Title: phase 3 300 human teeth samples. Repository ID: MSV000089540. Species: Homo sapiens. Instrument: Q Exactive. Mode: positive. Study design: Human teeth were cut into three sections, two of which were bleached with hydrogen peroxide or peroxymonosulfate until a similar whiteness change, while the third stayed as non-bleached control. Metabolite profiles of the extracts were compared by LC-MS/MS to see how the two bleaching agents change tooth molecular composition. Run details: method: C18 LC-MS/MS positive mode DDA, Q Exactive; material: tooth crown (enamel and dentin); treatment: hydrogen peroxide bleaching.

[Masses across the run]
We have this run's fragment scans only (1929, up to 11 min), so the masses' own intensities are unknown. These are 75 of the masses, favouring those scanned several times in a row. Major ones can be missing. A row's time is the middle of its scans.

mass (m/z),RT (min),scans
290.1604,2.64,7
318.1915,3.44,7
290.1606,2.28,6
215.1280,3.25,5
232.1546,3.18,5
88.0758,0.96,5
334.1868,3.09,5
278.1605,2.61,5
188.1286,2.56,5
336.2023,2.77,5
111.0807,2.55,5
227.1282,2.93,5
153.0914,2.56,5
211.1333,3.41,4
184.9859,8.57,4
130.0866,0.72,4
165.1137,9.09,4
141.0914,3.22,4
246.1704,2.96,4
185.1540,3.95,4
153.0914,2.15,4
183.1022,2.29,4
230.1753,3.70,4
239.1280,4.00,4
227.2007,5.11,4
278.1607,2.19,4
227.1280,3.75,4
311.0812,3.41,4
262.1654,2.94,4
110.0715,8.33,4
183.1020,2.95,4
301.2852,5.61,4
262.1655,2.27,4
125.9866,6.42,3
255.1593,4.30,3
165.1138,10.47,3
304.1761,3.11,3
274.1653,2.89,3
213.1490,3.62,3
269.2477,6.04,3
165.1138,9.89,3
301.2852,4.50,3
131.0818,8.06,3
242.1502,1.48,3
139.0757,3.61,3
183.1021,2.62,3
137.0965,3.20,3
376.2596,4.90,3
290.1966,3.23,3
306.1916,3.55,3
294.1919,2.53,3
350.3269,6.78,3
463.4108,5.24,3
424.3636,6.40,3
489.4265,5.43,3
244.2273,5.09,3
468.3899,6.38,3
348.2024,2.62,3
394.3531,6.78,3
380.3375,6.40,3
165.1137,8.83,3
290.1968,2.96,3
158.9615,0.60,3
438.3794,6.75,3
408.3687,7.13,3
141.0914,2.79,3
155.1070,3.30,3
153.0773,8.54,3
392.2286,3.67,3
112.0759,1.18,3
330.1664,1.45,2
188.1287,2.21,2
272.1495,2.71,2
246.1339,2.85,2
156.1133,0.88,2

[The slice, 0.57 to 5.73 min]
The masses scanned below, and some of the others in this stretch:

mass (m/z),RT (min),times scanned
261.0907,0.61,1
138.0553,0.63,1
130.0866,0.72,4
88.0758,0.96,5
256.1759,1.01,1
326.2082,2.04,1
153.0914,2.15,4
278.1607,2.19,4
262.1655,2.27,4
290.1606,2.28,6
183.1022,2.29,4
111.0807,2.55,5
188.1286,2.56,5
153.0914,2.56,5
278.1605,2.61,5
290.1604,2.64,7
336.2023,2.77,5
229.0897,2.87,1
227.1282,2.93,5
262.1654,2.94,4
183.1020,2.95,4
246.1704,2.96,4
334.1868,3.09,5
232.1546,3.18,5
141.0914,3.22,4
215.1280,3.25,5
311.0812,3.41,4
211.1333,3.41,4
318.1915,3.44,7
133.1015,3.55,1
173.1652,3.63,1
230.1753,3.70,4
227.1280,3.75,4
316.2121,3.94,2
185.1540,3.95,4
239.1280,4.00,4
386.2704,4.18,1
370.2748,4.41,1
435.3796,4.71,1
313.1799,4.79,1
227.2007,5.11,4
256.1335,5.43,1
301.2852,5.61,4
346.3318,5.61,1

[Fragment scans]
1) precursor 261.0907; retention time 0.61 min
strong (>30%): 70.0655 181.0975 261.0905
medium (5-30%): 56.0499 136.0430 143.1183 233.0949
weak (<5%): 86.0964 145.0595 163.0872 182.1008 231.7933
C10H17N2O4S+; most likely C10H16N2O4S as [M+H]+. No structure assigned.
Possible structures for C10H16N2O4S [M+H]+ (probability):
- CS(=O)(=O)CCC1NC(=O)C2CCCN2C1=O (in silico) (0.20)
- not listed (0.80)
Peak assignments:
- 56.0499: C3H6N+
- 70.0655: C4H8N+
- 86.0964: C5H12N+
- 136.0430: C4H10NO2S+
- 143.1183: C7H15N2O+
- 163.0872: C9H11N2O+
- 181.0975: C9H13N2O2+ (loss of CH4O2S)
- 261.0905: precursor

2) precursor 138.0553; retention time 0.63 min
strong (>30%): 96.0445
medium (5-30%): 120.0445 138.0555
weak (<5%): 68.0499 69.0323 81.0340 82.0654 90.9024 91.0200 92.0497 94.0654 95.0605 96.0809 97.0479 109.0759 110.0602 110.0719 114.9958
Ion formula C7H8NO2+; adduct and structure open.
Peak assignments:
- 96.0445: C5H6NO+ (loss of C2H2O)
- 120.0445: C7H6NO+ (loss of H2O)
- 138.0555: precursor

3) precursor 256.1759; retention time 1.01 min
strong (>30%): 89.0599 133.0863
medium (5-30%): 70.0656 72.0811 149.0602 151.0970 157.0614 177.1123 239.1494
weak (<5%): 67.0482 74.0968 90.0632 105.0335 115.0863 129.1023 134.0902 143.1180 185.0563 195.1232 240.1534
Ion formula C10H26NO6+; adduct and structure open. Likely class: Organooxygen compounds.
Peak assignments:
- 89.0599: C4H9O2+
- 105.0335: C7H5O+
- 133.0863: C6H13O3+
- 151.0970: C6H15O4+
- 177.1123: C8H17O4+
- 239.1494: C10H23O6+ (loss of NH3)

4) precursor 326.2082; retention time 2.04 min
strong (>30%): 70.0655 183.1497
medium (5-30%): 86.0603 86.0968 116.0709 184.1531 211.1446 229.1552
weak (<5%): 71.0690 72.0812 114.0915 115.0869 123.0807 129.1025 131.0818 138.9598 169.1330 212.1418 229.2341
C16H28N3O4+; most likely C16H27N3O4 as [M+H]+. No structure assigned. Likely class: Carboxylic acids and derivatives.
Possible structures for C16H27N3O4 [M+H]+ (probability):
- Pro-Leu-Pro, CC(C)CC(NC(=O)C1CCCN1)C(=O)N1CCCC1C(=O)O (0.21)
- Pro-Ile-Pro, CCC(C)C(NC(=O)C1CCCN1)C(=O)N1CCCC1C(=O)O (0.18)
- not listed (0.61)
Peak assignments:
- 70.0655: C4H8N+
- 86.0603: C4H8NO+
- 86.0968: C5H12N+
- 116.0709: C5H10NO2+
- 183.1497: C10H19N2O+
- 211.1446: C11H19N2O2+
- 229.1552: C11H21N2O3+ (loss of C5H7NO)

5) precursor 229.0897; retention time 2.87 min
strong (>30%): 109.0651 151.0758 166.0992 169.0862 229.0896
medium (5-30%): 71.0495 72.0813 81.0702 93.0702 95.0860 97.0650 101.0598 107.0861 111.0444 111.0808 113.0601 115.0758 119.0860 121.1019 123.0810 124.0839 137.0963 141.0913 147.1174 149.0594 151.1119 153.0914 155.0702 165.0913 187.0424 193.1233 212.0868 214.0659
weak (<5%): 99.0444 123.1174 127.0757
C11H17O3S+; most likely C11H16O3S as [M+H]+. No structure assigned.
Peak assignments:
- 71.0495: C4H7O+
- 81.0702: C6H9+
- 93.0702: C7H9+
- 95.0860: C7H11+
- 97.0650: C6H9O+
- 99.0444: C5H7O2+
- 101.0598: C5H9O2+
- 107.0861: C8H11+
- 109.0651: C7H9O+
- 111.0444: C6H7O2+
- 111.0808: C7H11O+
- 113.0601: C6H9O2+
- 115.0758: C6H11O2+
- 119.0860: C9H11+
- 121.1019: C9H13+
- 123.0810: C8H11O+
- 123.1174: C9H15+
- 127.0757: C7H11O2+
- 137.0963: C9H13O+ (loss of C2H4O2S)
- 141.0913: C8H13O2+ (loss of C3H4OS)
- 147.1174: C11H15+ (loss of H2O3S)
- 149.0594: C9H9O2+
- 151.0758: C9H11O2+ (loss of C2H6OS)
- 151.1119: C10H15O+ (loss of CH2O2S)
- 153.0914: C9H13O2+ (loss of C2H4OS)
- 155.0702: C8H11O3+ (loss of C3H6S)
- 165.0913: C10H13O2+ (loss of CH4OS)
- 166.0992: C10H14O2+•
- 169.0862: C9H13O3+ (loss of C2H4S)
- 187.0424: C8H11O3S+ (loss of C3H6)
- 212.0868: C11H16O2S+•
- 229.0896: precursor

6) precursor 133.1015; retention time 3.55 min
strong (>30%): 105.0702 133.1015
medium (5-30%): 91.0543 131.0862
Ion formula C10H13+; adduct and structure open.
Peak assignments:
- 91.0543: C7H7+ (loss of C3H6)
- 105.0702: C8H9+ (loss of C2H4)
- 133.1015: precursor

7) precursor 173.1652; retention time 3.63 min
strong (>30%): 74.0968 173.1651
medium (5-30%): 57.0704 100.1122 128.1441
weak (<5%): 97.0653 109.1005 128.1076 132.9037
C9H21N2O+; most likely C9H20N2O as [M+H]+. No structure assigned.
Peak assignments:
- 57.0704: C4H9+
- 74.0968: C4H12N+ (loss of C5H9NO)
- 100.1122: C6H14N+ (loss of C3H7NO)
- 128.1441: C8H18N+ (loss of CH3NO)
- 173.1651: precursor

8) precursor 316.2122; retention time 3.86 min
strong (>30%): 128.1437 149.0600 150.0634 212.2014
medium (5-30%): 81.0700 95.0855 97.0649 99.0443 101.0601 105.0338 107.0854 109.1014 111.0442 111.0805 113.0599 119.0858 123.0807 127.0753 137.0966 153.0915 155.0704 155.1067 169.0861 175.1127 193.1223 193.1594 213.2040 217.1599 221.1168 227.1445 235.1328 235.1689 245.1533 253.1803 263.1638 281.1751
Ion formula C16H30NO5+; adduct and structure open.
Peak assignments:
- 81.0700: C6H9+
- 95.0855: C7H11+
- 97.0649: C6H9O+
- 99.0443: C5H7O2+
- 101.0601: C5H9O2+
- 105.0338: C7H5O+
- 107.0854: C8H11+
- 109.1014: C8H13+
- 111.0442: C6H7O2+
- 111.0805: C7H11O+
- 113.0599: C6H9O2+
- 119.0858: C9H11+
- 123.0807: C8H11O+
- 127.0753: C7H11O2+
- 137.0966: C9H13O+
- 149.0600: C9H9O2+
- 153.0915: C9H13O2+
- 155.0704: C8H11O3+
- 155.1067: C9H15O2+
- 169.0861: C9H13O3+
- 193.1594: C13H21O+
- 212.2014: C13H26NO+
- 217.1599: C15H21O+
- 221.1168: C13H17O3+
- 227.1445: C16H19O+
- 235.1328: C14H19O3+
- 235.1689: C15H23O2+
- 245.1533: C16H21O2+
- 253.1803: C15H25O3+ (loss of CH5NO2)
- 263.1638: C16H23O3+ (loss of 2 H2O + NH3)
- 281.1751: C16H25O4+ (loss of H2O + NH3)

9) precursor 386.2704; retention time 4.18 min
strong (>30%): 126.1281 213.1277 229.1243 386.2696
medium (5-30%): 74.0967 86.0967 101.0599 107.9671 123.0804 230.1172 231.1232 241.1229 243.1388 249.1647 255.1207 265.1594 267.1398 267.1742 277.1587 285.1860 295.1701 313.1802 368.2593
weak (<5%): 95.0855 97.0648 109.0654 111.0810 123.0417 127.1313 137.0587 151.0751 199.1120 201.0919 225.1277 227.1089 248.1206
Precursor loses H2O to 368.2593. By mass alone: 126.1281 C8H16N+, 123.0804 C8H11O+, 101.0599 C5H9O2+, 86.0967 C5H12N+, 74.0967 C4H12N+. No formula scored well. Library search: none.

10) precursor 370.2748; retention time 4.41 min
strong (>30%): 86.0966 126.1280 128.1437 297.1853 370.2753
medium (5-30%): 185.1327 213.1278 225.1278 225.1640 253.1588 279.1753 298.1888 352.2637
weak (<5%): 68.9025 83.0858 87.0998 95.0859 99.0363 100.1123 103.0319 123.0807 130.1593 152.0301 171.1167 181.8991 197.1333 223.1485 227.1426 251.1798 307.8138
Best ion formula, uncertain: C24H36NO2+.
Peak assignments:
- 86.0966: C5H12N+
- 123.0807: C8H11O+
- 126.1280: C8H16N+
- 128.1437: C8H18N+
- 185.1327: C14H17+
- 197.1333: C15H17+
- 213.1278: C15H17O+
- 225.1278: C16H17O+
- 225.1640: C17H21+
- 251.1798: C19H23+
- 253.1588: C18H21O+
- 297.1853: C20H25O2+ (loss of C4H11N)
- 352.2637: C24H34NO+ (loss of H2O)
- 370.2753: precursor

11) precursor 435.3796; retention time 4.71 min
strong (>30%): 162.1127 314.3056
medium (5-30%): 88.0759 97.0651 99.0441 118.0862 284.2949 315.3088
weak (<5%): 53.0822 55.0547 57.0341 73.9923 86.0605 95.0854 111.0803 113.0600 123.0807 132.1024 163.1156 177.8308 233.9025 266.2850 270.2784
By mass alone: 162.1127 C7H16NO3+, 118.0862 C5H12NO2+, 99.0441 C5H7O2+, 97.0651 C6H9O+, 88.0759 C4H10NO+. Tentative formulas, best first: C23H51N2O5+ 0.12. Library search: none.

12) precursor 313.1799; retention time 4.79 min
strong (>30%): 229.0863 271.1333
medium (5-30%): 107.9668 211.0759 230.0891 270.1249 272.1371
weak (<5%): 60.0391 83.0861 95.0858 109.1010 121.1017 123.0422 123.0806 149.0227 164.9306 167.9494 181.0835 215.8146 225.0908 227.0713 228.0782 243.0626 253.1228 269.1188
C20H25O3+; most likely C20H24O3 as [M+H]+. No structure assigned.
Peak assignments:
- 211.0759: C14H11O2+
- 229.0863: C14H13O3+ (loss of C6H12)
- 271.1333: C17H19O3+ (loss of C3H6)

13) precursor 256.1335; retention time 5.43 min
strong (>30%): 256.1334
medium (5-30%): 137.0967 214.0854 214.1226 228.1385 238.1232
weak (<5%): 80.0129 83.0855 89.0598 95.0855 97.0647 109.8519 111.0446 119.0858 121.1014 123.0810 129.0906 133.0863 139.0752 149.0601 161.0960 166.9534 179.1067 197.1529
Ion formula C16H18NO2+; adduct and structure open.
Peak assignments:
- 80.0129: C4H2NO+
- 83.0855: C6H11+
- 95.0855: C7H11+
- 97.0647: C6H9O+
- 111.0446: C6H7O2+
- 119.0858: C9H11+
- 121.1014: C9H13+
- 123.0810: C8H11O+
- 129.0906: C7H13O2+
- 137.0967: C9H13O+
- 139.0752: C8H11O2+
- 149.0601: C9H9O2+
- 161.0960: C11H13O+ (loss of C5H5NO)
- 179.1067: C11H15O2+ (loss of C5H3N)
- 214.1226: C14H16NO+ (loss of C2H2O)
- 228.1385: C15H18NO+ (loss of CO)
- 238.1232: C16H16NO+ (loss of H2O)
- 256.1334: precursor

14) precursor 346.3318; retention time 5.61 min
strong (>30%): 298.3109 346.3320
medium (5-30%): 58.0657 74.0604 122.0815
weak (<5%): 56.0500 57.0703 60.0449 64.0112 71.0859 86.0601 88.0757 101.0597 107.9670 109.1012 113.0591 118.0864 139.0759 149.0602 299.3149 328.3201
Ion formula C20H44NO3+; adduct and structure open.
Peak assignments:
- 56.0500: C3H6N+
- 57.0703: C4H9+
- 58.0657: C3H8N+
- 71.0859: C5H11+
- 74.0604: C3H8NO+
- 86.0601: C4H8NO+
- 88.0757: C4H10NO+
- 118.0864: C5H12NO2+
- 122.0815: C4H12NO3+
- 298.3109: C19H40NO+ (loss of CH4O2)
- 346.3320: precursor

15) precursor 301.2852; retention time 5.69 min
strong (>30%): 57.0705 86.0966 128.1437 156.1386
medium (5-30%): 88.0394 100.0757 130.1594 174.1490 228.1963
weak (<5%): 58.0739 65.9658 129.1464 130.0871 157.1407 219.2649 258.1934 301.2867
C17H37N2O2+; most likely C17H36N2O2 as [M+H]+. No structure assigned.
Peak assignments:
- 57.0705: C4H9+
- 86.0966: C5H12N+
- 88.0394: C3H6NO2+
- 100.0757: C5H10NO+
- 128.1437: C8H18N+
- 130.1594: C8H20N+
- 156.1386: C9H18NO+
- 174.1490: C9H20NO2+
- 228.1963: C13H26NO2+ (loss of C4H11N)
- 301.2867: precursor

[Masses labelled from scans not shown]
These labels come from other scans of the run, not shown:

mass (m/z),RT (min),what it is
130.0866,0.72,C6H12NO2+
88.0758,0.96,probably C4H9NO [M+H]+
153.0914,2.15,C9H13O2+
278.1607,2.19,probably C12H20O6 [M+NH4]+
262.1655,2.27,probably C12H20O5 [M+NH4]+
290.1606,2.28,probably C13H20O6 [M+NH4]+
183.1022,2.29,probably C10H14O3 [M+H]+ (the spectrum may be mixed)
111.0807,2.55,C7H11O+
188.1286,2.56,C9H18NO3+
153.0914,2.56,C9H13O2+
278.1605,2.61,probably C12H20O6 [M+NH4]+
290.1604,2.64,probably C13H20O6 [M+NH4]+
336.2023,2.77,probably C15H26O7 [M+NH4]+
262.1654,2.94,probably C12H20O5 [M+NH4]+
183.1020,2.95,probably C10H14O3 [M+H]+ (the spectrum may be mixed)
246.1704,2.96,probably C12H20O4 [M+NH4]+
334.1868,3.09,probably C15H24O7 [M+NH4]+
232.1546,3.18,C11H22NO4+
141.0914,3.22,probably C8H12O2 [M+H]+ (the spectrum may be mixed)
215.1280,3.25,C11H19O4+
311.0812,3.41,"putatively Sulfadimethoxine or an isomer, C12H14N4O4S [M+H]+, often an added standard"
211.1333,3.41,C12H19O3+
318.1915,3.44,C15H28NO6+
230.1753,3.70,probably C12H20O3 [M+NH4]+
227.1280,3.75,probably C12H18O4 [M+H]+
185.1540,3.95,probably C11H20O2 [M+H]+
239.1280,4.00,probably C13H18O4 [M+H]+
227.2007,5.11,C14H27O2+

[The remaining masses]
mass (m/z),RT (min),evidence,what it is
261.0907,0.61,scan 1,probably C10H16N2O4S [M+H]+
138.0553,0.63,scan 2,C7H8NO2+
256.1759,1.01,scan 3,C10H26NO6+
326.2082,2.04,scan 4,probably C16H27N3O4 [M+H]+
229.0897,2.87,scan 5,probably C11H16O3S [M+H]+
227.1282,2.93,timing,probably [M+H-H2O]+ of the molecule that gives 262.1654 (C12H20O5)
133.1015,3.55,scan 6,C10H13+
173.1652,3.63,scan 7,probably C9H20N2O [M+H]+
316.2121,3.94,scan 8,C16H30NO5+
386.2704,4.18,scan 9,unlabelled
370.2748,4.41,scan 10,tentatively C24H36NO2+
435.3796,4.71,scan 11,unlabelled
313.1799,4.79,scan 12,probably C20H24O3 [M+H]+
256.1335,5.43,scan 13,C16H18NO2+
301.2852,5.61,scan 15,probably C17H36N2O2 [M+H]+
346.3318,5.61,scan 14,C20H44NO3+

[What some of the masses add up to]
- At 2.94 min, 2 masses probably come from one molecule, C12H20O5: 262.1654 [M+NH4]+ and 227.1282 [M+H-H2O]+.